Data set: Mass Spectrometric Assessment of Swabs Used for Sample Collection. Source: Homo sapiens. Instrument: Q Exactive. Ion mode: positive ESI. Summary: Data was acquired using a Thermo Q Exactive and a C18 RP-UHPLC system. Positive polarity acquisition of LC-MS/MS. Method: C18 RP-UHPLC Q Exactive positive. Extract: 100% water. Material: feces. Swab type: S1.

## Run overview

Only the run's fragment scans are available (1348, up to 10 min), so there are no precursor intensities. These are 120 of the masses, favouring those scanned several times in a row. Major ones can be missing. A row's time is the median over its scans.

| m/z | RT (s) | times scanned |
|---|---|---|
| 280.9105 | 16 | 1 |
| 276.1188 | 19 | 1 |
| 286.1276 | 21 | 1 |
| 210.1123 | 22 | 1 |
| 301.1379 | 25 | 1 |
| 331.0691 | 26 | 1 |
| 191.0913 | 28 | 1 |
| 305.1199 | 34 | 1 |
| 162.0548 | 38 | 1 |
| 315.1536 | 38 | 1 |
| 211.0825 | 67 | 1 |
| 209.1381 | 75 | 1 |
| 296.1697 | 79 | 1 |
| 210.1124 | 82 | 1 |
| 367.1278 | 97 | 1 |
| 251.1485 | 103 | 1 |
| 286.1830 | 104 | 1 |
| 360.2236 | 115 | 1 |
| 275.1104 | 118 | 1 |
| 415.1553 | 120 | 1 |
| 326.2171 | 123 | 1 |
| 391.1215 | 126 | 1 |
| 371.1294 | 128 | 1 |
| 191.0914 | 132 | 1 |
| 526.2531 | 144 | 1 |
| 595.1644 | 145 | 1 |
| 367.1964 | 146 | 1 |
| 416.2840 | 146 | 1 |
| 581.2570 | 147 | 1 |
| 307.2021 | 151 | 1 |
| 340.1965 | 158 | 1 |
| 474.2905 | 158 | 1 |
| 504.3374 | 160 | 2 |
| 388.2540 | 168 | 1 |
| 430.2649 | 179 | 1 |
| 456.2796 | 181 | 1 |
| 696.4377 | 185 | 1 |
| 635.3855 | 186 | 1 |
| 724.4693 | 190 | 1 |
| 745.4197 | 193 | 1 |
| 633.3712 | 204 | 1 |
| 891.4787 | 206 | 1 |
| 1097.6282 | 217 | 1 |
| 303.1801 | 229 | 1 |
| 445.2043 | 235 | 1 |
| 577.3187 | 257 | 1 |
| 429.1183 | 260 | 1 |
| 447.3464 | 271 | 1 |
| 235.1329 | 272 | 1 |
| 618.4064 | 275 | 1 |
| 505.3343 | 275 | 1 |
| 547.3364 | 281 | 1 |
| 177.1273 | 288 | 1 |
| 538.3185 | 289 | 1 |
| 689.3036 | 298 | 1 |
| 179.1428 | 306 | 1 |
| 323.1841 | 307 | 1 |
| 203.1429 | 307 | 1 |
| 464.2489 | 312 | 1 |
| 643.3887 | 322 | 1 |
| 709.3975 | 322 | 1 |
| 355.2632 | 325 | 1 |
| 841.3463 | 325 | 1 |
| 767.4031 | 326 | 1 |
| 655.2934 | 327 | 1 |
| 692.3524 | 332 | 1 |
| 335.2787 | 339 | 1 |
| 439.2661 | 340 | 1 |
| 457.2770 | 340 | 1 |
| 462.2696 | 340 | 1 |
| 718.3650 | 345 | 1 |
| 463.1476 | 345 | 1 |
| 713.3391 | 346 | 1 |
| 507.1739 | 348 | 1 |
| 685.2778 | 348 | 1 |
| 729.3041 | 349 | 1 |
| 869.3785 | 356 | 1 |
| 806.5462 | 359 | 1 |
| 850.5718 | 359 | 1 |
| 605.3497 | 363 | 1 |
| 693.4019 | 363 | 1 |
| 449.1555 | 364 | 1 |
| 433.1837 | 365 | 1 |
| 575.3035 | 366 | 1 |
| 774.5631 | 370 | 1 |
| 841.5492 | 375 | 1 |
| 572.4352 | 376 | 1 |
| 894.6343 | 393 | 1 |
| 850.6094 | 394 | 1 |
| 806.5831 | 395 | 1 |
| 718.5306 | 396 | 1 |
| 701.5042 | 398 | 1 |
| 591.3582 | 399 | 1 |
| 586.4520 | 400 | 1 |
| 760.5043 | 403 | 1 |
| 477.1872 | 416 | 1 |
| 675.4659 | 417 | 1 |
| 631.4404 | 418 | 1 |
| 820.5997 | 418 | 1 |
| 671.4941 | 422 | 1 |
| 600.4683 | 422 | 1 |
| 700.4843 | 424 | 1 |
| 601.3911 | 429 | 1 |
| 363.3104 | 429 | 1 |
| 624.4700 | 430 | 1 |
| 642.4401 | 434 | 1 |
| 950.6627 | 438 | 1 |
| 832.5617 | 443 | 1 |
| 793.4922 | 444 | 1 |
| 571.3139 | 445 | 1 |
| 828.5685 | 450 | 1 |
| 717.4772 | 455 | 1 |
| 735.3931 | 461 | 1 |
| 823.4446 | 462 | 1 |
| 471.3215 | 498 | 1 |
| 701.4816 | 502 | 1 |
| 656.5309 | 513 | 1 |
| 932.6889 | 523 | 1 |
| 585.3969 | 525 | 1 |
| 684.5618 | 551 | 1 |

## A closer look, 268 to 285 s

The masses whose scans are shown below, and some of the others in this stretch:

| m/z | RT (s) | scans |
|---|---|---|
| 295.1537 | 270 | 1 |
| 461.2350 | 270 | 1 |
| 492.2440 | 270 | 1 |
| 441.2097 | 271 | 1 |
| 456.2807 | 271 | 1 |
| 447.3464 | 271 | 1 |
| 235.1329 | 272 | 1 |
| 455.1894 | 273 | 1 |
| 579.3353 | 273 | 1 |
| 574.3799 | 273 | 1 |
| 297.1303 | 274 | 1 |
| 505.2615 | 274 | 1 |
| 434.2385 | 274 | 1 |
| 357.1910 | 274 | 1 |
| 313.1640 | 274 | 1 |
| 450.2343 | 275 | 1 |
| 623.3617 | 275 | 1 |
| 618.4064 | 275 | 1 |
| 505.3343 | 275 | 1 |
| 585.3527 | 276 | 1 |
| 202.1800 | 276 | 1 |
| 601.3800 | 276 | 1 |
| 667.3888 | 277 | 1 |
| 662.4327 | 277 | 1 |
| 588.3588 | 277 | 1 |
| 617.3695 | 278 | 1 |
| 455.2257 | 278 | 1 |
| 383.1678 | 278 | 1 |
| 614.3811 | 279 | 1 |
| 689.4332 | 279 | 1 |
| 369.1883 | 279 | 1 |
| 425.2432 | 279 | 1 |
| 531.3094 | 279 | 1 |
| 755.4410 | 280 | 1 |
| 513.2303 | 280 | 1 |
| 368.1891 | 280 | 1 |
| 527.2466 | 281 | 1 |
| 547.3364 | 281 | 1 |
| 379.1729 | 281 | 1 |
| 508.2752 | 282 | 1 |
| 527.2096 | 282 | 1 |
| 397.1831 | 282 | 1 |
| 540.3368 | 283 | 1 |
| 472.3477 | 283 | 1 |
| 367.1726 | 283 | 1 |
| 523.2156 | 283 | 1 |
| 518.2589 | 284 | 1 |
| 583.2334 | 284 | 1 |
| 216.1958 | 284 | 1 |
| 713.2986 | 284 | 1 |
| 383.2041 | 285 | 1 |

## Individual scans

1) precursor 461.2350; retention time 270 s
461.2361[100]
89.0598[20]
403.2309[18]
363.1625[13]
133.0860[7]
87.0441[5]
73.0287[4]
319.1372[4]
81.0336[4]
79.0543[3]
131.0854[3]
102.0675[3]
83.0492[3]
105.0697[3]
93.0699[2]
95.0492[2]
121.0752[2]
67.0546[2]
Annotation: Tentative composition C20H38NaO10+.
Peak assignments:
- 67.0546 = C5H7+
- 73.0287 = C3H5O2+
- 79.0543 = C6H7+
- 81.0336 = C5H5O+
- 83.0492 = C5H7O+
- 87.0441 = C4H7O2+
- 89.0598 = C4H9O2+
- 93.0699 = C7H9+
- 95.0492 = C6H7O+
- 105.0697 = C8H9+
- 131.0854 = C10H11+
- 319.1372 = C12H24NaO8+ (loss of C8H14O2)
- 363.1625 = C14H28NaO9+ (loss of C6H10O)
- 403.2309 = C18H36NaO8+ (loss of C2H2O2)
- 461.2361 = precursor
Chance of each structure for C20H38O10 [M+Na]+:
- CCCCCC(=O)OCCOCCOCCOCCOCCOCCOCC(=O)O (0.18)
- other (0.82)

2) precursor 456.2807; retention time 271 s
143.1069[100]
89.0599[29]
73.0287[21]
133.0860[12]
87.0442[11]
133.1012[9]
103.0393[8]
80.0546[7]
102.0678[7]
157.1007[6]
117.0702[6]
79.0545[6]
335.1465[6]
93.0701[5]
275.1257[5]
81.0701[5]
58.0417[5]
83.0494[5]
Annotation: Tentatively CCCCCC(=O)OCCOCCOCCOCCOCCOCCOCC(=O)O or a related isomer (C20H38O10, [M+NH4]+).
Peak assignments:
- 73.0287 = C3H5O2+
- 79.0545 = C6H7+
- 81.0701 = C6H9+
- 83.0494 = C5H7O+
- 87.0442 = C4H7O2+
- 89.0599 = C4H9O2+
- 93.0701 = C7H9+
- 103.0393 = C4H7O3+
- 117.0702 = C9H9+
- 143.1069 = C8H15O2+
- 157.1007 = C12H13+
Chance of each structure for C20H38O10 [M+NH4]+:
- CCCCCC(=O)OCCOCCOCCOCCOCCOCCOCC(=O)O (0.36)
- other (0.64)

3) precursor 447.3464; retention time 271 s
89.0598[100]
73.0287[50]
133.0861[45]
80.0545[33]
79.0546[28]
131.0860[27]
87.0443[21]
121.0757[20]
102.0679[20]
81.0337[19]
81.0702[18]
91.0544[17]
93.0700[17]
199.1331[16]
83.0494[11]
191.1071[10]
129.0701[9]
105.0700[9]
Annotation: Small ions: 131.0860 C10H11+, 129.0701 C10H9+, 121.0757 C7H9N2+, 105.0700 C8H9+, 93.0700 C7H9+, 91.0544 C7H7+, 89.0598 C4H9O2+, 87.0443 C4H7O2+, 83.0494 C5H7O+, 81.0702 C6H9+, 81.0337 C5H5O+, 79.0546 C6H7+, 73.0287 C3H5O2+. Often a marker: 91.0544 (benzyl or tropylium), 89.0598 (polyethylene glycol unit); isomers are possible.

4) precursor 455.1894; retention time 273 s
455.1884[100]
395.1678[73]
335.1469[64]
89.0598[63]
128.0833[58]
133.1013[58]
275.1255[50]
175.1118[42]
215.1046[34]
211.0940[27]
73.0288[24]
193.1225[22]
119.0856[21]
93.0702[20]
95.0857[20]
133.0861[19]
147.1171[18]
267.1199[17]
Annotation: C20H32NaO10+; most likely C20H32O10 as [M+Na]+. No structure assigned.
Peak assignments:
- 73.0288 = C3H5O2+
- 89.0598 = C4H9O2+
- 93.0702 = C7H9+
- 95.0857 = C7H11+
- 119.0856 = C9H11+
- 147.1171 = C11H15+
- 175.1118 = C12H15O+
- 193.1225 = C12H17O2+
- 211.0940 = C9H16NaO4+
- 215.1046 = C12H16NaO2+
- 267.1199 = C12H20NaO5+ (loss of C8H12O5)
- 275.1255 = C14H20NaO4+ (loss of C6H12O6)
- 335.1469 = C16H24NaO6+ (loss of C4H8O4)
- 395.1678 = C18H28NaO8+ (loss of C2H4O2)
- 455.1884 = precursor
Chance of each structure for C20H32O10 [M+Na]+:
- 5,6,7,8-tetraacetyloxydodecanoic acid, CCCCC(OC(C)=O)C(OC(C)=O)C(OC(C)=O)C(CCCC(=O)O)OC(C)=O (0.20)
- other (0.80)

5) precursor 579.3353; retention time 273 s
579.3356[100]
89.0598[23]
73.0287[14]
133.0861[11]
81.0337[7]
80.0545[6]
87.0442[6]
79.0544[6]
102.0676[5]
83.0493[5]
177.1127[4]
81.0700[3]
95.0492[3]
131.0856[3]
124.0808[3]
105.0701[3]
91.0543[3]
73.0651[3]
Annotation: Ranked ion formulas (unconfirmed): C32H51O7S+, score 0.61. Under C32H51O7S+: assigned ions: 131.0856 C10H11+, 105.0701 C8H9+, 95.0492 C6H7O+, 91.0543 C7H7+, 87.0442 C4H7O2+, 83.0493 C5H7O+, 81.0700 C6H9+, 81.0337 C5H5O+, 79.0544 C6H7+, 73.0651 C4H9O+, 73.0287 C3H5O2+.

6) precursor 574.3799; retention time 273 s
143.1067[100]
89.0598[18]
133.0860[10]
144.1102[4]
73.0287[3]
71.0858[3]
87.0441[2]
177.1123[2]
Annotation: Likely CCCCCC(=O)OCCOCCOCCOCCOCCOCCOCCOCCOCCOCCO (C26H52O12, [M+NH4]+). Class: Fatty Acyls.
Peak assignments:
- 89.0598 = C4H9O2+ (*CCOCCO)
- 143.1067 = C8H15O2+ (*CCOC(=O)CCCCC)
Chance of each structure for C26H52O12 [M+NH4]+:
- CCCCCC(=O)OCCOCCOCCOCCOCCOCCOCCOCCOCCOCCO (0.73)
- other (0.27)

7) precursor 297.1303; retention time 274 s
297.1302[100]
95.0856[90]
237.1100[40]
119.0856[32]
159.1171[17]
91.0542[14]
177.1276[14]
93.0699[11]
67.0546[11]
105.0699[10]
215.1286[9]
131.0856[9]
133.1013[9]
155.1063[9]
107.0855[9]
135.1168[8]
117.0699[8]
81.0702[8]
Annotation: C13H22NaO6+; most likely C13H22O6 as [M+Na]+. No structure assigned.
Peak assignments:
- 67.0546 = C5H7+
- 81.0702 = C6H9+
- 91.0542 = C7H7+
- 93.0699 = C7H9+
- 95.0856 = C7H11+
- 105.0699 = C8H9+
- 107.0855 = C8H11+ (loss of C5H11NaO6)
- 117.0699 = C9H9+
- 119.0856 = C9H11+
- 131.0856 = C10H11+
- 135.1168 = C10H15+ (loss of C3H7NaO6)
- 155.1063 = C9H15O2+ (loss of C4H7NaO4)
- 159.1171 = C12H15+
- 177.1276 = C12H17O+
- 215.1286 = C11H19O4+ (loss of C2H3NaO2)
- 237.1100 = C11H18NaO4+ (loss of C2H4O2)
- 297.1302 = precursor
Chance of each structure for C13H22O6 [M+Na]+:
- (3,5-diacetyloxy-2,4-dimethylpentyl) acetate, CC(=O)OCC(C)C(OC(C)=O)C(C)COC(C)=O (0.05)
- 2,2-bis(acetyloxymethyl)pentyl acetate, CCCC(COC(C)=O)(COC(C)=O)COC(C)=O (0.05)
- 4,7-diacetyloxyheptyl acetate, CC(=O)OCCCC(CCCOC(C)=O)OC(C)=O (0.04)
- other (0.86)

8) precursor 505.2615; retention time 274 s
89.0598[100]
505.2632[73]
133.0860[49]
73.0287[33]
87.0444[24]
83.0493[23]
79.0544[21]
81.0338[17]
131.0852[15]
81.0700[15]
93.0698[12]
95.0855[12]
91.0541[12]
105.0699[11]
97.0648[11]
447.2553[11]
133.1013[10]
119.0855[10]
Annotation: C22H42NaO11+; most likely C22H42O11 as [M+Na]+. No structure assigned. Another ion of the same compound would help confirm this.
Peak assignments:
- 73.0287 = C3H5O2+
- 79.0544 = C6H7+
- 81.0338 = C5H5O+
- 81.0700 = C6H9+
- 83.0493 = C5H7O+
- 87.0444 = C4H7O2+
- 89.0598 = C4H9O2+
- 91.0541 = C7H7+
- 93.0698 = C7H9+
- 95.0855 = C7H11+
- 97.0648 = C6H9O+
- 105.0699 = C8H9+
- 119.0855 = C9H11+
- 131.0852 = C10H11+
- 505.2632 = precursor

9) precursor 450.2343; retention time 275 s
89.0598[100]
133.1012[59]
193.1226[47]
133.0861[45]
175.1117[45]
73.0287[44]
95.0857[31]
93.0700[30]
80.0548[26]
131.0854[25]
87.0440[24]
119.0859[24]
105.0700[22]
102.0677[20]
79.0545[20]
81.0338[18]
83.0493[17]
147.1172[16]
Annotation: Comes out with scan 4, and the two masses fit one molecule, C20H32O10, as [M+Na]+ there and [M+NH4]+ here. The ion is then C20H36NO10+.
Peak assignments:
- 73.0287 = C3H5O2+
- 79.0545 = C6H7+
- 81.0338 = C5H5O+
- 83.0493 = C5H7O+
- 87.0440 = C4H7O2+
- 89.0598 = C4H9O2+
- 93.0700 = C7H9+
- 95.0857 = C7H11+
- 105.0700 = C8H9+
- 119.0859 = C9H11+
- 131.0854 = C10H11+
- 147.1172 = C11H15+
- 175.1117 = C12H15O+
- 193.1226 = C12H17O2+

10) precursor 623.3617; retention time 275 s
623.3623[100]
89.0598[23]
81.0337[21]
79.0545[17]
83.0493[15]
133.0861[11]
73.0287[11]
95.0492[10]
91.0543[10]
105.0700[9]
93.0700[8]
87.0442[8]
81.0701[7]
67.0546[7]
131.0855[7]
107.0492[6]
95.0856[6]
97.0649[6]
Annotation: C28H56NaO13+; most likely C28H56O13 as [M+Na]+. No structure assigned. Another ion of the same compound would help confirm this.
Peak assignments:
- 67.0546 = C5H7+
- 73.0287 = C3H5O2+
- 79.0545 = C6H7+
- 81.0337 = C5H5O+
- 81.0701 = C6H9+
- 83.0493 = C5H7O+
- 87.0442 = C4H7O2+
- 89.0598 = C4H9O2+
- 91.0543 = C7H7+
- 93.0700 = C7H9+
- 95.0492 = C6H7O+
- 95.0856 = C7H11+
- 97.0649 = C6H9O+
- 105.0700 = C8H9+
- 107.0492 = C7H7O+
- 131.0855 = C10H11+
- 623.3623 = precursor

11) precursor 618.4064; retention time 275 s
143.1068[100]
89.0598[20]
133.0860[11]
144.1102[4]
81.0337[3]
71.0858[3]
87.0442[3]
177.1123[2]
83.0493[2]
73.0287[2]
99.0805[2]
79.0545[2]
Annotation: Comes out with scan 10, and together they fit one molecule, C28H56O13, as [M+Na]+ there and [M+NH4]+ here. Likely CCCCCC(=O)OCCOCCOCCOCCOCCOCCOCCOCCOCCOCCOCCO (C28H56O13, [M+NH4]+).
Peak assignments:
- 89.0598 = C4H9O2+ (*CCOCCO)
- 143.1068 = C8H15O2+ (*CCOC(=O)CCCCC)
Chance of each structure for C28H56O13 [M+NH4]+:
- CCCCCC(=O)OCCOCCOCCOCCOCCOCCOCCOCCOCCOCCOCCO (0.72)
- CCC(C)(C)C(=O)OCCOCCOCCOCCOCCOCCOCCOCCOCCOCCOCCO (0.03)
- other (0.25)

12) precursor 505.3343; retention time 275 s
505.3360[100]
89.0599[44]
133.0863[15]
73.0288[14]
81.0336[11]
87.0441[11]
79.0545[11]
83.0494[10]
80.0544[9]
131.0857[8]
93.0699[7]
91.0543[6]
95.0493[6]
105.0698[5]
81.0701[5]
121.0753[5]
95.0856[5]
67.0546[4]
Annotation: C24H50NaO9+; most likely C24H50O9 as [M+Na]+. No structure assigned. Class: Organooxygen compounds. Another ion of the same compound would help confirm this.
Peak assignments:
- 67.0546 = C5H7+
- 73.0288 = C3H5O2+
- 79.0545 = C6H7+
- 81.0336 = C5H5O+
- 81.0701 = C6H9+
- 83.0494 = C5H7O+
- 87.0441 = C4H7O2+
- 89.0599 = C4H9O2+
- 91.0543 = C7H7+
- 93.0699 = C7H9+
- 95.0493 = C6H7O+
- 95.0856 = C7H11+
- 105.0698 = C8H9+
- 131.0857 = C10H11+
- 505.3360 = precursor

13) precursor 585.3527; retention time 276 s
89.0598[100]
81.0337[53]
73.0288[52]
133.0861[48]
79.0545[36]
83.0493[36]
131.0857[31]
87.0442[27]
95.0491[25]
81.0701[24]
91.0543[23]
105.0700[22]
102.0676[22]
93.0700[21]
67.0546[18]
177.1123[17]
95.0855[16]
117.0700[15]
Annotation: Tentative composition C33H49N2O7+.
Peak assignments:
- 67.0546 = C5H7+
- 73.0288 = C3H5O2+
- 79.0545 = C6H7+
- 81.0337 = C5H5O+
- 81.0701 = C6H9+
- 83.0493 = C5H7O+
- 87.0442 = C4H7O2+
- 91.0543 = C7H7+
- 93.0700 = C7H9+
- 95.0491 = C6H7O+
- 95.0855 = C7H11+
- 105.0700 = C8H9+
- 117.0700 = C9H9+
- 131.0857 = C10H11+
Chance of each structure for C33H48N2O7 [M+H]+:
- palmerolide A, CC(C)=CC(=O)NC=CC(C)=CC(C)C1CC(C)=CC=CCCC(OC(N)=O)C(O)C=CC(O)CCCC=CC(=O)O1 (0.12)
- Palmerolide C, CC(C)=CC(=O)NC=CC(C)=CC(C)C1CC(C)=CC=CCCCC(OC(N)=O)C(O)C(O)C=CCCC=CC(=O)O1 (0.05)
- Palmerolide F, C=C(C)CC(=O)NC=CC(C)=CC(C)C1CC(C)=CC=CCCC(OC(N)=O)C(O)C=CC(O)CCCC=CC(=O)O1 (0.04)
- other (0.79)

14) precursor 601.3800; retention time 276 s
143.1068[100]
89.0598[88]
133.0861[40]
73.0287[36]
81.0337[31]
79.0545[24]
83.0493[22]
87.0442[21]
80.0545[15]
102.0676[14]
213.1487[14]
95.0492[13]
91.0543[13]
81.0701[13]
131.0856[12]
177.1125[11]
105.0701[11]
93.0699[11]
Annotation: Elutes with scan 11, and the two masses fit one molecule, C28H56O13, as [M+NH4]+ there and [M+H]+ here. So this ion is probably C28H57O13+.
Peak assignments:
- 73.0287 = C3H5O2+
- 79.0545 = C6H7+
- 81.0337 = C5H5O+
- 81.0701 = C6H9+
- 83.0493 = C5H7O+
- 87.0442 = C4H7O2+
- 89.0598 = C4H9O2+
- 91.0543 = C7H7+
- 93.0699 = C7H9+
- 95.0492 = C6H7O+
- 105.0701 = C8H9+
- 131.0856 = C10H11+
- 143.1068 = C8H15O2+
- 213.1487 = C12H21O3+
Chance of each structure for C28H56O13 [M+H]+:
- CCCCCC(=O)OCCOCCOCCOCCOCCOCCOCCOCCOCCOCCOCCO (0.34)
- CCC(C)(C)C(=O)OCCOCCOCCOCCOCCOCCOCCOCCOCCOCCOCCO (0.07)
- other (0.59)

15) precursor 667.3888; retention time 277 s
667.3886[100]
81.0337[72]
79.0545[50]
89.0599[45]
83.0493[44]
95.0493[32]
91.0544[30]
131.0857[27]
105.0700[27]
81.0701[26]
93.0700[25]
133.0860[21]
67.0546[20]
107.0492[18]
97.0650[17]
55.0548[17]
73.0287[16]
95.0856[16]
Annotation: C30H60NaO14+; most likely C30H60O14 as [M+Na]+. No structure assigned. Another ion of the same compound would help confirm this.
Peak assignments:
- 55.0548 = C4H7+
- 67.0546 = C5H7+
- 73.0287 = C3H5O2+
- 79.0545 = C6H7+
- 81.0337 = C5H5O+
- 81.0701 = C6H9+
- 83.0493 = C5H7O+
- 89.0599 = C4H9O2+
- 91.0544 = C7H7+
- 93.0700 = C7H9+
- 95.0493 = C6H7O+
- 95.0856 = C7H11+
- 97.0650 = C6H9O+
- 105.0700 = C8H9+
- 107.0492 = C7H7O+
- 131.0857 = C10H11+
- 667.3886 = precursor

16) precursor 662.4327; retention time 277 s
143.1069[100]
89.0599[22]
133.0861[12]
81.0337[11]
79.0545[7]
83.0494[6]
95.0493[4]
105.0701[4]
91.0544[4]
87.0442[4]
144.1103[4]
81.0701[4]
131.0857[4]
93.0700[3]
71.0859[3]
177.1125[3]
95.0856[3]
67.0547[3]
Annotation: Elutes with scan 15, and the two masses fit one molecule, C30H60O14, as [M+Na]+ there and [M+NH4]+ here. Likely CCCCCC(=O)OCCOCCOCCOCCOCCOCCOCCOCCOCCOCCOCCOCCO (C30H60O14, [M+NH4]+). Class: Fatty Acyls.
Peak assignments:
- 79.0545 = C6H7+
- 81.0337 = C5H5O+
- 83.0494 = C5H7O+
- 87.0442 = C4H7O2+
- 89.0599 = C4H9O2+ (*CCOCCO)
- 91.0544 = C7H7+
- 95.0493 = C6H7O+
- 105.0701 = C8H9+
- 143.1069 = C8H15O2+ (*CCOC(=O)CCCCC)
Chance of each structure for C30H60O14 [M+NH4]+:
- CCCCCC(=O)OCCOCCOCCOCCOCCOCCOCCOCCOCCOCCOCCOCCO (0.71)
- other (0.29)

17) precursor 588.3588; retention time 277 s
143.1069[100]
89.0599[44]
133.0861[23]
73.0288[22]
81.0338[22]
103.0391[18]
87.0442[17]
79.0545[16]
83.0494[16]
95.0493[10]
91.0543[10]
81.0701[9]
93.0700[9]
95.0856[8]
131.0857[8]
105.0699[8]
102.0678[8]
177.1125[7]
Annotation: Tentatively CCCCCC(=O)OCCOCCOCCOCCOCCOCCOCCOCCOCCOCC(=O)O or a related isomer (C26H50O13, [M+NH4]+).
Peak assignments:
- 73.0288 = C3H5O2+
- 79.0545 = C6H7+
- 81.0338 = C5H5O+
- 81.0701 = C6H9+
- 83.0494 = C5H7O+
- 87.0442 = C4H7O2+
- 89.0599 = C4H9O2+
- 91.0543 = C7H7+
- 93.0700 = C7H9+
- 95.0493 = C6H7O+
- 95.0856 = C7H11+
- 103.0391 = C4H7O3+
- 105.0699 = C8H9+
- 131.0857 = C10H11+
- 143.1069 = C8H15O2+
Chance of each structure for C26H50O13 [M+NH4]+:
- CCCCCC(=O)OCCOCCOCCOCCOCCOCCOCCOCCOCCOCC(=O)O (0.29)
- other (0.71)

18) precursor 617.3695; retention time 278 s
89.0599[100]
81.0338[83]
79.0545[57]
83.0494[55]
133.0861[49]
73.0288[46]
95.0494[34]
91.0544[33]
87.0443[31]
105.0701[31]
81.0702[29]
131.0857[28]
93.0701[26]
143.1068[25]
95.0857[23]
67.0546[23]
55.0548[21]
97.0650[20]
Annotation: Small ions: 143.1068 C8H15O2+, 131.0857 C10H11+, 105.0701 C8H9+, 97.0650 C6H9O+, 95.0857 C7H11+, 95.0494 C6H7O+, 93.0701 C7H9+, 91.0544 C7H7+, 89.0599 C4H9O2+, 87.0443 C4H7O2+, 83.0494 C5H7O+, 81.0702 C6H9+, 81.0338 C5H5O+, 79.0545 C6H7+, 73.0288 C3H5O2+, 67.0546 C5H7+. Often a marker: 91.0544 (benzyl or tropylium), 89.0599 (polyethylene glycol unit); isomers are possible. Ranked ion formulas (unconfirmed): C35H53O9+, score 0.21.

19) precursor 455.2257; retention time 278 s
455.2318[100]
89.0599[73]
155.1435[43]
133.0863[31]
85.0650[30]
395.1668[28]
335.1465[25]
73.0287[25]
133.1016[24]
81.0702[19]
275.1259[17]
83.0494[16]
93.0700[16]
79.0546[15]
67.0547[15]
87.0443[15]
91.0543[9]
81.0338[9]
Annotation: Small ions: 155.1435 C10H19O+, 93.0700 C7H9+, 91.0543 C7H7+, 89.0599 C4H9O2+, 87.0443 C4H7O2+, 85.0650 C5H9O+, 83.0494 C5H7O+, 81.0702 C6H9+, 81.0338 C5H5O+, 79.0546 C6H7+, 73.0287 C3H5O2+, 67.0547 C5H7+. Often a marker: 89.0599 (polyethylene glycol unit); isomers are possible. Ranked ion formulas (unconfirmed): C21H36NaO9+, score 0.12.

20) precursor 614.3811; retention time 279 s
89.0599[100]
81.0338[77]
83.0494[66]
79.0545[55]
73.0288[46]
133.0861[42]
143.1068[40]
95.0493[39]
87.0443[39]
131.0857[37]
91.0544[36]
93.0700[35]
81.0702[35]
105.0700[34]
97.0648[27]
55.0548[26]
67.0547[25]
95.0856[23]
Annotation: Small ions: 143.1068 C8H15O2+, 131.0857 C10H11+, 105.0700 C8H9+, 97.0648 C6H9O+, 95.0856 C7H11+, 95.0493 C6H7O+, 93.0700 C7H9+, 91.0544 C7H7+, 89.0599 C4H9O2+, 87.0443 C4H7O2+, 83.0494 C5H7O+, 81.0702 C6H9+, 81.0338 C5H5O+, 79.0545 C6H7+, 73.0288 C3H5O2+, 67.0547 C5H7+. Often a marker: 91.0544 (benzyl or tropylium), 89.0599 (polyethylene glycol unit); isomers are possible. Ranked ion formulas (unconfirmed): C32H57NO8P+, score 0.46.

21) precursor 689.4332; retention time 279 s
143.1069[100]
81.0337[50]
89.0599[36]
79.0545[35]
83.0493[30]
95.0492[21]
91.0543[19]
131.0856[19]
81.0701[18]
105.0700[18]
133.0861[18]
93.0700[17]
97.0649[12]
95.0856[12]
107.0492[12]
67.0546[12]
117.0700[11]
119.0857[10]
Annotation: Tentative composition C32H65O15+. The call may need more than this one scan.
Peak assignments:
- 67.0546 = C5H7+
- 79.0545 = C6H7+
- 81.0337 = C5H5O+
- 81.0701 = C6H9+
- 83.0493 = C5H7O+
- 89.0599 = C4H9O2+
- 91.0543 = C7H7+
- 93.0700 = C7H9+
- 95.0492 = C6H7O+
- 95.0856 = C7H11+
- 97.0649 = C6H9O+
- 105.0700 = C8H9+
- 107.0492 = C7H7O+
- 117.0700 = C9H9+
- 119.0857 = C9H11+
- 131.0856 = C10H11+
- 143.1069 = C8H15O2+
Chance of each structure for C32H64O15 [M+H]+:
- C=CCOCCOCCOCCOCCOCCOCCOCCOCCOCCOCCOCCOCCOCCOCCOC (0.24)
- other (0.76)

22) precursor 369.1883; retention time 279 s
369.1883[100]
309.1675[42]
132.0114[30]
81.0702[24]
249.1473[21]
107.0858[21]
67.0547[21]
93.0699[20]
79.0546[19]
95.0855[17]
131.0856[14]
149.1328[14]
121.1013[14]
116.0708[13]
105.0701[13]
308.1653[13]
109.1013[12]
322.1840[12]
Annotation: C17H30NaO7+; most likely C17H30O7 as [M+Na]+. No structure assigned.
Peak assignments:
- 67.0547 = C5H7+
- 79.0546 = C6H7+
- 81.0702 = C6H9+
- 93.0699 = C7H9+
- 95.0855 = C7H11+
- 105.0701 = C8H9+
- 107.0858 = C8H11+
- 109.1013 = C8H13+
- 121.1013 = C9H13+
- 131.0856 = C10H11+
- 149.1328 = C11H17+
- 249.1473 = C13H22NaO3+ (loss of C4H8O4)
- 309.1675 = C15H26NaO5+ (loss of C2H4O2)
- 369.1883 = precursor

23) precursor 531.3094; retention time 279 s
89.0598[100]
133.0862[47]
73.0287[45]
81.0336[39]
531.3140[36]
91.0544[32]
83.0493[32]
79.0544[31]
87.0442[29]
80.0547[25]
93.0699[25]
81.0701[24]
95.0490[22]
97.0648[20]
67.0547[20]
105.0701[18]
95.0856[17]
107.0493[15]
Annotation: Small ions: 107.0493 C7H7O+, 105.0701 C8H9+, 97.0648 C6H9O+, 95.0856 C7H11+, 95.0490 C6H7O+, 93.0699 C7H9+, 91.0544 C7H7+, 89.0598 C4H9O2+, 87.0442 C4H7O2+, 83.0493 C5H7O+, 81.0701 C6H9+, 81.0336 C5H5O+, 79.0544 C6H7+, 73.0287 C3H5O2+, 67.0547 C5H7+. Often a marker: 91.0544 (benzyl or tropylium), 89.0598 (polyethylene glycol unit); isomers are possible.

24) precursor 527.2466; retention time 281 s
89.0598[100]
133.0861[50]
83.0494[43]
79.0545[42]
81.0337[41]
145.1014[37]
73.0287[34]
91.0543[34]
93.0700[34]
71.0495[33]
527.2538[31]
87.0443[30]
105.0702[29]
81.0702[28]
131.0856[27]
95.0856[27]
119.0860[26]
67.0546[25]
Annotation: Small ions: 145.1014 C11H13+, 131.0856 C10H11+, 119.0860 C9H11+, 105.0702 C8H9+, 95.0856 C7H11+, 93.0700 C7H9+, 91.0543 C7H7+, 89.0598 C4H9O2+, 87.0443 C4H7O2+, 83.0494 C5H7O+, 81.0702 C6H9+, 81.0337 C5H5O+, 79.0545 C6H7+, 73.0287 C3H5O2+, 71.0495 C4H7O+, 67.0546 C5H7+. Often a marker: 91.0543 (benzyl or tropylium), 89.0598 (polyethylene glycol unit); isomers are possible.

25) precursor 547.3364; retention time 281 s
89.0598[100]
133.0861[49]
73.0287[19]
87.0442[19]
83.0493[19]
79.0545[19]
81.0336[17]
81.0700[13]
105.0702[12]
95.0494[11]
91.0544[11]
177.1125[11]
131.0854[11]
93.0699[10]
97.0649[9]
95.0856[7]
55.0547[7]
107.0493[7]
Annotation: Small ions: 131.0854 C10H11+, 107.0493 C7H7O+, 105.0702 C8H9+, 97.0649 C6H9O+, 95.0856 C7H11+, 95.0494 C6H7O+, 93.0699 C7H9+, 91.0544 C7H7+, 89.0598 C4H9O2+, 87.0442 C4H7O2+, 83.0493 C5H7O+, 81.0700 C6H9+, 81.0336 C5H5O+, 79.0545 C6H7+, 73.0287 C3H5O2+, 55.0547 C4H7+. Often a marker: 89.0598 (polyethylene glycol unit); isomers are possible. Ranked ion formulas (unconfirmed): C30H47N2O7+, score 0.11.

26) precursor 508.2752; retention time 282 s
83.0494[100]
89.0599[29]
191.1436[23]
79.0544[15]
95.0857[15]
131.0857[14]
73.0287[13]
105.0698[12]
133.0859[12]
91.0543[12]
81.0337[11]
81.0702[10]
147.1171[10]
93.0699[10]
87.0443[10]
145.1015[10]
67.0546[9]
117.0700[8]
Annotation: C23H42NO11+; most likely C23H38O11 as [M+NH4]+. No structure assigned.
Peak assignments:
- 67.0546 = C5H7+
- 73.0287 = C3H5O2+
- 79.0544 = C6H7+
- 81.0337 = C5H5O+
- 81.0702 = C6H9+
- 83.0494 = C5H7O+
- 87.0443 = C4H7O2+
- 89.0599 = C4H9O2+
- 91.0543 = C7H7+
- 93.0699 = C7H9+
- 95.0857 = C7H11+
- 105.0698 = C8H9+
- 117.0700 = C9H9+
- 131.0857 = C10H11+
- 145.1015 = C11H13+
- 147.1171 = C11H15+
- 191.1436 = C13H19O+

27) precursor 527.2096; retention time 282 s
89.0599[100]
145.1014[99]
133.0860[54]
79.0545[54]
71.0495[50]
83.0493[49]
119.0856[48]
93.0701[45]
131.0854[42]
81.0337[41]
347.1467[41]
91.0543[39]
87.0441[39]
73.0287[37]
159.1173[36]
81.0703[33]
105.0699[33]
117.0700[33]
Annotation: Neutral losses: C6H12O6 to 347.1467. Ranked ion formulas (unconfirmed): C18H40O15P+, score 0.53; C29H35O7S+, score 0.20. Top candidate: [M+H]+ of C18H39O15P. Under C18H40O15P+: fragment formulas: 347.1467 C12H28O9P+, 159.1173 C12H15+, 145.1014 C11H13+, 131.0854 C10H11+, 119.0856 C9H11+, 117.0700 C9H9+, 105.0699 C8H9+, 93.0701 C7H9+, 91.0543 C7H7+, 89.0599 C4H9O2+, 87.0441 C4H7O2+, 83.0493 C5H7O+, 81.0703 C6H9+, 81.0337 C5H5O+, 79.0545 C6H7+, 73.0287 C3H5O2+, 71.0495 C4H7O+.

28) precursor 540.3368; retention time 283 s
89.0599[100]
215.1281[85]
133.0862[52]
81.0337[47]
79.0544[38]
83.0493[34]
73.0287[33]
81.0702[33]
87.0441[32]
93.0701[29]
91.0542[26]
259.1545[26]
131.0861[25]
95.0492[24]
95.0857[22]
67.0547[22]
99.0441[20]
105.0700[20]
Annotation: C25H50NO11+; most likely C25H46O11 as [M+NH4]+. No structure assigned. A better scan would help confirm this.
Peak assignments:
- 67.0547 = C5H7+
- 73.0287 = C3H5O2+
- 79.0544 = C6H7+
- 81.0337 = C5H5O+
- 81.0702 = C6H9+
- 83.0493 = C5H7O+
- 87.0441 = C4H7O2+
- 89.0599 = C4H9O2+
- 91.0542 = C7H7+
- 93.0701 = C7H9+
- 95.0492 = C6H7O+
- 95.0857 = C7H11+
- 99.0441 = C5H7O2+
- 105.0700 = C8H9+
- 131.0861 = C10H11+
- 215.1281 = C11H19O4+
- 259.1545 = C13H23O5+

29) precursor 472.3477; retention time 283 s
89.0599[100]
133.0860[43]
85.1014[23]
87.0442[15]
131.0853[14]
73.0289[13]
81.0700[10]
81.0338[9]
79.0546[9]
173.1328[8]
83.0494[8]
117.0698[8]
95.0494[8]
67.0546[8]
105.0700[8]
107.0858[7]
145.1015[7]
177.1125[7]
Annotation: Tentative composition C22H50NO9+. The call may need more than this one scan.
Peak assignments:
- 67.0546 = C5H7+
- 73.0289 = C3H5O2+
- 79.0546 = C6H7+
- 81.0338 = C5H5O+
- 81.0700 = C6H9+
- 83.0494 = C5H7O+
- 85.1014 = C6H13+
- 87.0442 = C4H7O2+
- 89.0599 = C4H9O2+
- 95.0494 = C6H7O+
- 105.0700 = C8H9+
- 107.0858 = C8H11+
- 117.0698 = C9H9+
- 131.0853 = C10H11+
- 145.1015 = C11H13+
- 173.1328 = C13H17+
Chance of each structure for C22H46O9 [M+NH4]+:
- CCCCCCOCCOCCOCCOCCOCCOCCOCCOCCO (0.10)
- CCC(C)CCOCCOCCOCCOCCOCCOCCOCCOCCO (0.04)
- other (0.86)

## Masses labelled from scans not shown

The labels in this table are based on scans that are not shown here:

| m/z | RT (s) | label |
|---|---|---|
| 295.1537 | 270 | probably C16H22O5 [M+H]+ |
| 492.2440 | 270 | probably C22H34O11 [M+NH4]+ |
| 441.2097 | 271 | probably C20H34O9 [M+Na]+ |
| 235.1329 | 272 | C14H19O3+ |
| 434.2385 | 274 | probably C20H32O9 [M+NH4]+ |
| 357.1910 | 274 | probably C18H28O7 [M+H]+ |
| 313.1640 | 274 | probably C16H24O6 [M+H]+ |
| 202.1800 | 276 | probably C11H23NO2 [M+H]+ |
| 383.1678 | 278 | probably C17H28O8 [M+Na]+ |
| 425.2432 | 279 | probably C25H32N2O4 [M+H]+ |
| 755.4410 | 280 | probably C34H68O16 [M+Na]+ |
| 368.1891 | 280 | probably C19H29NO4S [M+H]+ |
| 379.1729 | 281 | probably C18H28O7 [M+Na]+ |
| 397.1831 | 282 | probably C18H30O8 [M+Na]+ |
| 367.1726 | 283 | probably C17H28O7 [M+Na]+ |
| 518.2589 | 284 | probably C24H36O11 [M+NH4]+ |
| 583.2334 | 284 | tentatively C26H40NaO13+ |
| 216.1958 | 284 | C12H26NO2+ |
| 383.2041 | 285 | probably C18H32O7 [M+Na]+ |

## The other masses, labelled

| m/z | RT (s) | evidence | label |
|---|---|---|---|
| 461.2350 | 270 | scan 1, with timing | probably [M+Na]+ of the molecule that gives 456.2807 (tentatively CCCCCC(=O)OCCOCCOCCOCCOCCOCCOCC(=O)O or an isomer), usually a lab contaminant |
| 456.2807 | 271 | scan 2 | tentatively CCCCCC(=O)OCCOCCOCCOCCOCCOCCOCC(=O)O or an isomer, C20H38O10 [M+NH4]+, usually a lab contaminant |
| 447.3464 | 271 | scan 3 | unlabelled |
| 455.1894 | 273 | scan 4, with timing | probably [M+Na]+ of the molecule that gives 450.2343 (C20H32O10) |
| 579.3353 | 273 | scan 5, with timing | probably [M+Na]+ of the molecule that gives 574.3799 (likely CCCCCC(=O)OCCOCCOCCOCCOCCOCCOCCOCCOCCOCCO), usually a lab contaminant |
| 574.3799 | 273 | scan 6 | likely CCCCCC(=O)OCCOCCOCCOCCOCCOCCOCCOCCOCCOCCO, C26H52O12 [M+NH4]+, usually a lab contaminant |
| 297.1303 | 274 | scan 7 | probably C13H22O6 [M+Na]+ |
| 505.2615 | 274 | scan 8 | probably C22H42O11 [M+Na]+ |
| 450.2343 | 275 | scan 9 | probably C20H32O10 [M+NH4]+ |
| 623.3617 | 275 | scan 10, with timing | probably [M+Na]+ of the molecule that gives 618.4064 (likely CCCCCC(=O)OCCOCCOCCOCCOCCOCCOCCOCCOCCOCCOCCO), usually a lab contaminant |
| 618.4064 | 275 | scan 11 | likely CCCCCC(=O)OCCOCCOCCOCCOCCOCCOCCOCCOCCOCCOCCO, C28H56O13 [M+NH4]+, usually a lab contaminant |
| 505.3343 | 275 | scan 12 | probably C24H50O9 [M+Na]+ |
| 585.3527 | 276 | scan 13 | tentatively C33H49N2O7+ |
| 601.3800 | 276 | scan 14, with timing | probably [M+H]+ of the molecule that gives 618.4064 (likely CCCCCC(=O)OCCOCCOCCOCCOCCOCCOCCOCCOCCOCCOCCO), usually a lab contaminant |
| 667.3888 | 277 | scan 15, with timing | probably [M+Na]+ of the molecule that gives 662.4327 (C30H60O14), usually a lab contaminant |
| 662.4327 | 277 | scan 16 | likely CCCCCC(=O)OCCOCCOCCOCCOCCOCCOCCOCCOCCOCCOCCOCCO, C30H60O14 [M+NH4]+, usually a lab contaminant |
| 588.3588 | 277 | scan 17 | tentatively CCCCCC(=O)OCCOCCOCCOCCOCCOCCOCCOCCOCCOCC(=O)O or an isomer, C26H50O13 [M+NH4]+, usually a lab contaminant |
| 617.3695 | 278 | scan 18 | unlabelled |
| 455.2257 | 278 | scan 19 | unlabelled |
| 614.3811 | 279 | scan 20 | unlabelled |
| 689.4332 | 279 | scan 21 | tentatively C32H65O15+ |
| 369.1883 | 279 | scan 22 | probably C17H30O7 [M+Na]+ |
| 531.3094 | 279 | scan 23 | unlabelled |
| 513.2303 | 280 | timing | probably [M+Na]+ of the molecule that gives 508.2752 (C23H38O11) |
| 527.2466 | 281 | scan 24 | unlabelled |
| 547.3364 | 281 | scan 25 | unlabelled |
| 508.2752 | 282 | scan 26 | probably C23H38O11 [M+NH4]+ |
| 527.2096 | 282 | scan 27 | unlabelled |
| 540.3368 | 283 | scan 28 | probably C25H46O11 [M+NH4]+ |
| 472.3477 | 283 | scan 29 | tentatively C22H50NO9+ |
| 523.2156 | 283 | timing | probably [M+Na]+ of the molecule that gives 518.2589 (C24H36O11) |
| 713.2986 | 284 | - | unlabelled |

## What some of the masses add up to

- At 271 s, 2 masses probably come from one molecule, tentatively CCCCCC(=O)OCCOCCOCCOCCOCCOCCOCC(=O)O or an isomer (C20H38O10), usually a lab contaminant: 456.2807 [M+NH4]+ and 461.2350 [M+Na]+.
- At 273 s, 2 masses probably come from one molecule, likely CCCCCC(=O)OCCOCCOCCOCCOCCOCCOCCOCCOCCOCCO (C26H52O12), usually a lab contaminant: 574.3799 [M+NH4]+ and 579.3353 [M+Na]+.
- At 275 s, 2 masses probably come from one molecule, C20H32O10: 450.2343 [M+NH4]+ and 455.1894 [M+Na]+.
- At 275 s, 3 masses probably come from one molecule, likely CCCCCC(=O)OCCOCCOCCOCCOCCOCCOCCOCCOCCOCCOCCO (C28H56O13), usually a lab contaminant: 618.4064 [M+NH4]+, 601.3800 [M+H]+ and 623.3617 [M+Na]+.
- At 277 s, 2 masses probably come from one molecule, likely CCCCCC(=O)OCCOCCOCCOCCOCCOCCOCCOCCOCCOCCOCCOCCO (C30H60O14), usually a lab contaminant: 662.4327 [M+NH4]+ and 667.3888 [M+Na]+.
- At 282 s, 2 masses probably come from one molecule, C23H38O11: 508.2752 [M+NH4]+ and 513.2303 [M+Na]+.
- At 284 s, 2 masses probably come from one molecule, C24H36O11: 518.2589 [M+NH4]+ and 523.2156 [M+Na]+.